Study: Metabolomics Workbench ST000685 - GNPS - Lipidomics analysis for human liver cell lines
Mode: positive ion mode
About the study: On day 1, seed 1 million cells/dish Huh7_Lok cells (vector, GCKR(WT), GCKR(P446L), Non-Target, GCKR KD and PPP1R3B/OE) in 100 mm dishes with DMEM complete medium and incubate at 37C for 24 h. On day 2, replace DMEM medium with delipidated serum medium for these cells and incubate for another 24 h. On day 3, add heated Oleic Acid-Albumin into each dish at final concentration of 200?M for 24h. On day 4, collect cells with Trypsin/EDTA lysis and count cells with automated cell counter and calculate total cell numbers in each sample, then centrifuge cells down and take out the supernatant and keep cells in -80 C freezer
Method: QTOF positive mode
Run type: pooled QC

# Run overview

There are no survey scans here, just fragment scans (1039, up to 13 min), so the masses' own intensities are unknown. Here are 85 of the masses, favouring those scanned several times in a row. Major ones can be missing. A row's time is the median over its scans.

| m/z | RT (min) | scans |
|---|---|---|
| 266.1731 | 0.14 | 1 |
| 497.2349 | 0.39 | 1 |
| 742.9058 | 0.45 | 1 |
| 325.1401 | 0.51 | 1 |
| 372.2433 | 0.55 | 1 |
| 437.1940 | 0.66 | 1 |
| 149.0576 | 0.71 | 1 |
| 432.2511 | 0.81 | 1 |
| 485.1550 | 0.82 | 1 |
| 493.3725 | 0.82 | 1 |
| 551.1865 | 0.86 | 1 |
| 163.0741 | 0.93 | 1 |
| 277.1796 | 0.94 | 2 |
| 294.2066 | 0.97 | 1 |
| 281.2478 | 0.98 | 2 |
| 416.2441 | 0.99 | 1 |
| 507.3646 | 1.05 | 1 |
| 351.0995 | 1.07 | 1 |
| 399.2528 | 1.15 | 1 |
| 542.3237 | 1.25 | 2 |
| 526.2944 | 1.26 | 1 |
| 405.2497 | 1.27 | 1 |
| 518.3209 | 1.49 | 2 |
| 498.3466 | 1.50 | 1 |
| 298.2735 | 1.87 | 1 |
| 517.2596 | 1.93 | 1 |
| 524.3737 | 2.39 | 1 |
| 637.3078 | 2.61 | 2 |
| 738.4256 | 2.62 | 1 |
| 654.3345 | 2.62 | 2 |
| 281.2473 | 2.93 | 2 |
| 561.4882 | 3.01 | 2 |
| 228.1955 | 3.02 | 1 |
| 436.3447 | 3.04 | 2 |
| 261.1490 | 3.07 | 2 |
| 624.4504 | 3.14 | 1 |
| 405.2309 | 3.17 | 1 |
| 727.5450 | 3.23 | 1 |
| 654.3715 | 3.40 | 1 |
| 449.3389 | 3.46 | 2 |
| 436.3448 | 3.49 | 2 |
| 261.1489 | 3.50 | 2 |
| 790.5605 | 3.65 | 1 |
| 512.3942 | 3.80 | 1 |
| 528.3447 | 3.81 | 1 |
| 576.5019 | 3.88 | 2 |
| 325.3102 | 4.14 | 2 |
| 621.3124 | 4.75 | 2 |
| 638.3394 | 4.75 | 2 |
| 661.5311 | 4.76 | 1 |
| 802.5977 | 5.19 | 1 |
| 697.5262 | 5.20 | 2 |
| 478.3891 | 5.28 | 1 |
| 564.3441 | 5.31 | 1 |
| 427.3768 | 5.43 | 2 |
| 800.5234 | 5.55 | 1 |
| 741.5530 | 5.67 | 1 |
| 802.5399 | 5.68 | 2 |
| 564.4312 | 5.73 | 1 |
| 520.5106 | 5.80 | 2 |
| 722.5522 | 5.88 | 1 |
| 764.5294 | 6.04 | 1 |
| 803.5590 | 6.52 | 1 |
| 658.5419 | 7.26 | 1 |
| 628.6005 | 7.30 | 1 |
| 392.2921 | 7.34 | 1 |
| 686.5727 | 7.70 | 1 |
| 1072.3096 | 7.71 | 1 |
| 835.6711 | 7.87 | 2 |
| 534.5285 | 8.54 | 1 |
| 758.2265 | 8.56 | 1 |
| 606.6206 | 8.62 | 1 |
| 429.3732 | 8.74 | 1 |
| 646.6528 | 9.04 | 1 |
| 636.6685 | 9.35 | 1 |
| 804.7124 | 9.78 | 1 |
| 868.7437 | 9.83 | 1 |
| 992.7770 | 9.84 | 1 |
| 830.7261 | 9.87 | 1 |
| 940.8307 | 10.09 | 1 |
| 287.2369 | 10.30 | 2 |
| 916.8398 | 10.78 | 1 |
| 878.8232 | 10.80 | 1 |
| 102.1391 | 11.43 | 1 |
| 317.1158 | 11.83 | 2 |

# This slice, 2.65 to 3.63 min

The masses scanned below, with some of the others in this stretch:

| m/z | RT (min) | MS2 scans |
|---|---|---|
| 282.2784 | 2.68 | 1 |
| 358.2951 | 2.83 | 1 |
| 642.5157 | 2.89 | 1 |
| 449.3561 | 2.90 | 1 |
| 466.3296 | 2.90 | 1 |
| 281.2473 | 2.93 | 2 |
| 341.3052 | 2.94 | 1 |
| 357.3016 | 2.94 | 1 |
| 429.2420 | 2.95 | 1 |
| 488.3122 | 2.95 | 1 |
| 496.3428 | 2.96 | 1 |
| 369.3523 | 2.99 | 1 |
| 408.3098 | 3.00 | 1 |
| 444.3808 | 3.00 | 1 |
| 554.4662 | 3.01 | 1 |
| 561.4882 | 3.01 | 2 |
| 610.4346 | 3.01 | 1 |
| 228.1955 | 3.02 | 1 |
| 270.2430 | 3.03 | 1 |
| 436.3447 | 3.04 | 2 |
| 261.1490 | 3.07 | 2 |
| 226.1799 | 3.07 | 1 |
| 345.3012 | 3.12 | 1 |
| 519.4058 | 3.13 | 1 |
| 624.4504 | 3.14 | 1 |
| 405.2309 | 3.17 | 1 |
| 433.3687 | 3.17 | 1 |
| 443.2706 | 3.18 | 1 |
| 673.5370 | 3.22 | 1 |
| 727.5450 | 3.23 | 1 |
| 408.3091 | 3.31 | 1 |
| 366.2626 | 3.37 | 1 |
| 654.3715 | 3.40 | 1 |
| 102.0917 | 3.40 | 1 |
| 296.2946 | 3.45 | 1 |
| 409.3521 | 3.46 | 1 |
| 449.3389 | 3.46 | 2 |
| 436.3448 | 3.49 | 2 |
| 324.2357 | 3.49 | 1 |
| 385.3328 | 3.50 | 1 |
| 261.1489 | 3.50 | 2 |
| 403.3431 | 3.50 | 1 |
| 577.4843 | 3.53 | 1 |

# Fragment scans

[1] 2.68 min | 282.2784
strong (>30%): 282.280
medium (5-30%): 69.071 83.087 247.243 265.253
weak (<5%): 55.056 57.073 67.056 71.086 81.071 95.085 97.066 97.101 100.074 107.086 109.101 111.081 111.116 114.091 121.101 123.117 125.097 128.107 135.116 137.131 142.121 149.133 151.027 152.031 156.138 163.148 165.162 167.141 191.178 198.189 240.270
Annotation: Lipid FA 18:1 amide (C18H35NO, [M+H]+); chains and positions are not fixed.
Peaks:
67.056: C5H7+
69.071: C5H9+
71.086: C5H11+
83.087: C6H11+
95.085: C7H11+
97.066: C6H9O+
97.101: C7H13+
100.074: C5H10NO+
107.086: C8H11+
109.101: C8H13+
111.081: C7H11O+
111.116: C8H15+
114.091: C6H12NO+
121.101: C9H13+
123.117: C9H15+
125.097: C8H13O+
128.107: C7H14NO+
135.116: C10H15+
137.131: C10H17+
142.121: C8H16NO+
149.133: C11H17+
156.138: C9H18NO+
167.141: C11H19O+
240.270: C16H34N+ (loss of C2H2O)
247.243: C18H31+ (loss of H2O + NH3)
265.253: C18H33O+ (loss of NH3)
282.280: precursor

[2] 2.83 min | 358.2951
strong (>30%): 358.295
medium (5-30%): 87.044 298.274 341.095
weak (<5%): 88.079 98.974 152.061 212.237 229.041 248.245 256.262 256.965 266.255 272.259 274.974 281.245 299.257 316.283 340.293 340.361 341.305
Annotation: The ion is C20H40NO4+.
Peaks:
87.044: C4H7O2+
212.237: C14H30N+
256.262: C16H34NO+
272.259: C16H34NO2+ (loss of C4H6O2)
281.245: C18H33O2+ (loss of C2H7NO2)
298.274: C18H36NO2+ (loss of C2H4O2)
299.257: C18H35O3+ (loss of C2H5NO)
316.283: C18H38NO3+ (loss of C2H2O)
358.295: precursor

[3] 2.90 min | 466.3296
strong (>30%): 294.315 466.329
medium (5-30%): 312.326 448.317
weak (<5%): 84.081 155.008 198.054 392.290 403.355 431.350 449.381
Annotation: Likely formula C23H48NO6P ([M+H]+, ion C23H49NO6P+).
Peaks:
294.315: C20H40N+
312.326: C20H42NO+
392.290: C20H43NO4P+ (loss of C3H6O2)
448.317: C23H47NO5P+ (loss of H2O)
466.329: precursor

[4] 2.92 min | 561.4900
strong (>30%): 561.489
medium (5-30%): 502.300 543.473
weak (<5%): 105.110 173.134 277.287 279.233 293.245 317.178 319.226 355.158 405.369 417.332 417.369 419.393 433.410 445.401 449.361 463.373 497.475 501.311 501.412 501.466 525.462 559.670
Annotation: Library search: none. No formula scored well. Mass differences fit H2O to 543.473, 2 H2O to 525.462.

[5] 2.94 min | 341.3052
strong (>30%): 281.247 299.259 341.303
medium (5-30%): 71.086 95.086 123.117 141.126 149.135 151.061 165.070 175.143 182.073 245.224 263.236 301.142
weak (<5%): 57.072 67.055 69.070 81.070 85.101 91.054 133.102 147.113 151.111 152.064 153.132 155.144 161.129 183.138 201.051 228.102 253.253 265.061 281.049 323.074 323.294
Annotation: Tentative composition C21H41O3+.
Peaks:
71.086: C5H11+
81.070: C6H9+
85.101: C6H13+
91.054: C7H7+
95.086: C7H11+
123.117: C9H15+
133.102: C10H13+
141.126: C9H17O+
151.111: C10H15O+
155.144: C10H19O+
183.138: C11H19O2+
245.224: C18H29+
263.236: C18H31O+
281.247: C18H33O2+ (loss of C3H8O)
299.259: C18H35O3+ (loss of C3H6)
341.303: precursor

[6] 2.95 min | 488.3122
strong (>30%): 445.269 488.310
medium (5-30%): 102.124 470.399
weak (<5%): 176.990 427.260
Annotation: Elutes with scan 3, and together they fit one molecule, C23H48NO6P, as [M+H]+ there and [M+Na]+ here. The ion is then C23H48NNaO6P+.
Peaks:
445.269: C21H43NaO6P+ (loss of C2H5N)
488.310: precursor

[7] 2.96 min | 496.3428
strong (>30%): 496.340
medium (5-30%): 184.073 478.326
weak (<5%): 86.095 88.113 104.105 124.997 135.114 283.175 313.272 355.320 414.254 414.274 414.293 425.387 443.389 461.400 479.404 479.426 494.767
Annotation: The ion is C24H51NO7P+.
Peaks:
88.113: C5H14N+
184.073: C5H15NO4P+
313.272: C19H37O3+
355.320: C22H43O3+
414.274: C22H41NO4P+
414.293: C19H45NO6P+ (loss of C5H6O)
478.326: C24H49NO6P+ (loss of H2O)
496.340: precursor

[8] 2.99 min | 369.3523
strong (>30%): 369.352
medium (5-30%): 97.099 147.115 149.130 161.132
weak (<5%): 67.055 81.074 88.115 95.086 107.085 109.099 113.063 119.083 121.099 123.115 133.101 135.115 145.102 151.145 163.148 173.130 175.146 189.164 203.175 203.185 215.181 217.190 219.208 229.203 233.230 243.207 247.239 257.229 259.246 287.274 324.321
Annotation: The ion is C27H45+.
Peaks:
67.055: C5H7+
95.086: C7H11+
107.085: C8H11+
123.115: C9H15+
133.101: C10H13+
145.102: C11H13+
147.115: C11H15+
161.132: C12H17+
163.148: C12H19+
175.146: C13H19+
189.164: C14H21+
215.181: C16H23+
247.239: C18H31+
287.274: C21H35+ (loss of C6H10)
369.352: precursor
Candidates, with the chance of each:
CC(C)CCCC(C)C1CCC2C3CC(O)C4=CCCCC4(C)C3CCC12C as [M+H-H2O]+, p=5%
9,10-seco-5,7,10(19)-cholestatriene, C=C1CCCCC1=CC=C1CCCC2(C)C1CCC2C(C)CCCC(C)C as [M+H]+, p=5%
something else, p=90%

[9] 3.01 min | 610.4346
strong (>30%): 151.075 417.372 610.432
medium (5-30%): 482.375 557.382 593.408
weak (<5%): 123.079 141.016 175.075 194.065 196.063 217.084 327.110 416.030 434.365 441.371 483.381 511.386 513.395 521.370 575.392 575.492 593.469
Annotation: Likely formula C34H56O8 ([M+NH4]+, ion C34H60NO8+). Class: Prenol lipids.
Peaks:
151.075: C9H11O2+
175.075: C11H11O2+
417.372: C28H49O2+
441.371: C30H49O2+
513.395: C33H53O4+
557.382: C34H53O6+ (loss of 2 H2O + NH3)
593.408: C34H57O8+ (loss of NH3)
610.432: precursor
Candidates for C34H56O8 [M+NH4]+, with the chance of each:
Cc1c(OC2OC(C(=O)O)C(O)C(O)C2O)cc2c(c1C)OC(C)(CCCC(C)CCCC(C)CCCC(C)C)CC2 (in silico), p=19%
something else, p=81%

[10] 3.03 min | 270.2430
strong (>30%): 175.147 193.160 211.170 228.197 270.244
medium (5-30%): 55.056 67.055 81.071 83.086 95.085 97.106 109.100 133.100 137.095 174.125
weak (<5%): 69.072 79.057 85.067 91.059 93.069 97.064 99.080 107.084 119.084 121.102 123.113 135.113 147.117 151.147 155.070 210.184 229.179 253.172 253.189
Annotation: The ion is C16H32NO2+.
Peaks:
55.056: C4H7+
67.055: C5H7+
81.071: C6H9+
83.086: C6H11+
95.085: C7H11+
109.100: C8H13+
119.084: C9H11+
133.100: C10H13+
137.095: C9H13O+
147.117: C11H15+
175.147: C13H19+
193.160: C13H21O+
211.170: C13H23O2+ (loss of C3H9N)
228.197: C13H26NO2+ (loss of C3H6)
270.244: precursor

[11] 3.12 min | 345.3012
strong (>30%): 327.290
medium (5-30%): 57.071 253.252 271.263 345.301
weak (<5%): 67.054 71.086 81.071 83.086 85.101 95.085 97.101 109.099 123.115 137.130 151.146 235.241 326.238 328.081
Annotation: The ion is C20H41O4+. Class: Glycerolipids.
Peaks:
57.071: C4H9+
71.086: C5H11+
95.085: C7H11+
253.252: C17H33O+ (loss of C3H8O3)
271.263: C17H35O2+ (loss of C3H6O2)
327.290: C20H39O3+ (loss of H2O)
345.301: precursor

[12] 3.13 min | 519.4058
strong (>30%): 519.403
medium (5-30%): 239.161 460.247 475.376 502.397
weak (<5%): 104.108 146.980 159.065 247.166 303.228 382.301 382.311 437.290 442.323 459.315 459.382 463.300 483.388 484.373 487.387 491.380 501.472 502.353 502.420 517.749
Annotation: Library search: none. No formula scored well. Mass differences fit C2H4O2 to 459.382. Low-mass fragments fit 104.108 C5H14NO+.

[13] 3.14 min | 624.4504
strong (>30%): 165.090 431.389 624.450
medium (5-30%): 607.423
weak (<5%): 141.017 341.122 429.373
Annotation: Likely formula C35H58O8 ([M+NH4]+, ion C35H62NO8+). Class: Prenol lipids.
Peaks:
165.090: C10H13O2+
431.389: C29H51O2+
607.423: C35H59O8+ (loss of NH3)
624.450: precursor
Candidates for C35H58O8 [M+NH4]+, with the chance of each:
Cc1c(C)c2c(c(C)c1OC1OC(C(=O)O)C(O)C(O)C1O)CCC(C)(CCCC(C)CCCC(C)CCCC(C)C)O2 (in silico), p=23%
something else, p=77%

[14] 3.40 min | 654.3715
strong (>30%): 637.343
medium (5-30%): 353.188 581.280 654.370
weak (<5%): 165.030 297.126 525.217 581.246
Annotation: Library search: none. Tentative formulas, best first: C30H56NO14+ 0.56. Top candidate: [M+NH4]+ of C30H52O14. If C30H56NO14+: fragments: 637.343 C30H53O14+, 581.280 C26H45O14+, 353.188 C26H25O+. Mass differences fit NH3 to 637.343.

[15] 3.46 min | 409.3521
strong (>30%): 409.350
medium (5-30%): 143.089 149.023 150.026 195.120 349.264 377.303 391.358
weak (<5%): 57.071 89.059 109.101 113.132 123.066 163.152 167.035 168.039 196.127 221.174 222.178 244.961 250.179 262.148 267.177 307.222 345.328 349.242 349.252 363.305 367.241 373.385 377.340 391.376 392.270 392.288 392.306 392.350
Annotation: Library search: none. No formula scored well. Low-mass fragments fit 113.132 C8H17+, 89.059 C4H9O2+, 57.071 C4H9+.

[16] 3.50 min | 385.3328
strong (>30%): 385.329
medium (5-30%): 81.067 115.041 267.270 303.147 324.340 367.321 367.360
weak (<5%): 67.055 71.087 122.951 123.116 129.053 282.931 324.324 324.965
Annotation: The ion is C23H45O4+. This ion alone may not settle the call.
Peaks:
67.055: C5H7+
71.087: C5H11+
123.116: C9H15+
129.053: C6H9O3+
267.270: C18H35O+
367.321: C23H43O3+ (loss of H2O)
385.329: precursor

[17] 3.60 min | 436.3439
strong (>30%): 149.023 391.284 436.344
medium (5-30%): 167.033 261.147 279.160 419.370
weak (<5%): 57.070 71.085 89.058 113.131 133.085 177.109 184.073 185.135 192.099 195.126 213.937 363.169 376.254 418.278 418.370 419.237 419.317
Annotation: Likely formula C26H42O4 ([M+NH4]+, ion C26H46NO4+).
Peaks:
57.070: C4H9+
113.131: C8H17+
149.023: C8H5O3+
167.033: C8H7O4+
279.160: C16H23O4+
391.284: C24H39O4+ (loss of C2H7N)
436.344: precursor

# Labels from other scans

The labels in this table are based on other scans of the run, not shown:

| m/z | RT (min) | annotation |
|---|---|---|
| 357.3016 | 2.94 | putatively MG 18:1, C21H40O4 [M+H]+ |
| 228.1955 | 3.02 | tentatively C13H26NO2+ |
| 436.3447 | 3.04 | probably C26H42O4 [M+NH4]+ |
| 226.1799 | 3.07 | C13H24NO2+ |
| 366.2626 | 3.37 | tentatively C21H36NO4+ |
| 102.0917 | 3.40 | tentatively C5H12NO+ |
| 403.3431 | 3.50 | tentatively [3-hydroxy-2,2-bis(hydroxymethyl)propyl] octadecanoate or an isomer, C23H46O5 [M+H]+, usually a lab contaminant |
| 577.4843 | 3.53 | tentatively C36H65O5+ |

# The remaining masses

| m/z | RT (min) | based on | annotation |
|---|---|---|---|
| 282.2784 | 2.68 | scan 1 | FA 18:1 amide, C18H35NO [M+H]+, usually a lab contaminant |
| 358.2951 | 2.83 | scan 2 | C20H40NO4+ |
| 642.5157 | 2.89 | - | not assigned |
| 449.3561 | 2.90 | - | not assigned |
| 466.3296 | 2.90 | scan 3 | probably C23H48NO6P [M+H]+ |
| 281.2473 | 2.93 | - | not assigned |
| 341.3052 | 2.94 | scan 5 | tentatively C21H41O3+ |
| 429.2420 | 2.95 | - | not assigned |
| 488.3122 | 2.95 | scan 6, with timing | probably [M+Na]+ of the molecule that gives 466.3296 (C23H48NO6P) |
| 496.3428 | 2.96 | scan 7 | C24H51NO7P+ |
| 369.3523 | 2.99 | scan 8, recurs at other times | C27H45+ (perhaps background, or a peak's tail) |
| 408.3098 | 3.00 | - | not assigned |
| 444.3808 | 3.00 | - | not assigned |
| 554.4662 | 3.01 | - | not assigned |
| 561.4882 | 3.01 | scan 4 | not assigned |
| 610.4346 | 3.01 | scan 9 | probably C34H56O8 [M+NH4]+ |
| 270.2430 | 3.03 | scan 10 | C16H32NO2+ |
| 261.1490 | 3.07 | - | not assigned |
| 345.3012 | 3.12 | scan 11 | C20H41O4+ |
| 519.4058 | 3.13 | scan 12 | not assigned |
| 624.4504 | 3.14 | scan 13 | probably C35H58O8 [M+NH4]+ |
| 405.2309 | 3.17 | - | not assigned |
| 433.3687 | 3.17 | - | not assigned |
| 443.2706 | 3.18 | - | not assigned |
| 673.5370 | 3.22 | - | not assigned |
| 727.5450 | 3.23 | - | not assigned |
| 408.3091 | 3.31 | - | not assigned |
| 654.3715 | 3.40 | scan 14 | not assigned |
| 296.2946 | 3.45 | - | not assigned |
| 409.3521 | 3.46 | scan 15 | not assigned |
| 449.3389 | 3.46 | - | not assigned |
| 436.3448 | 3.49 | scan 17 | probably C26H42O4 [M+NH4]+ |
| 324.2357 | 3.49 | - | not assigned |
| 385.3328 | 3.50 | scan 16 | probably C23H45O4+ |
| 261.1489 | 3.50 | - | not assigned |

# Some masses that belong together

- At 2.90 min, 2 masses probably come from one molecule, C23H48NO6P: 466.3296 [M+H]+ and 488.3122 [M+Na]+.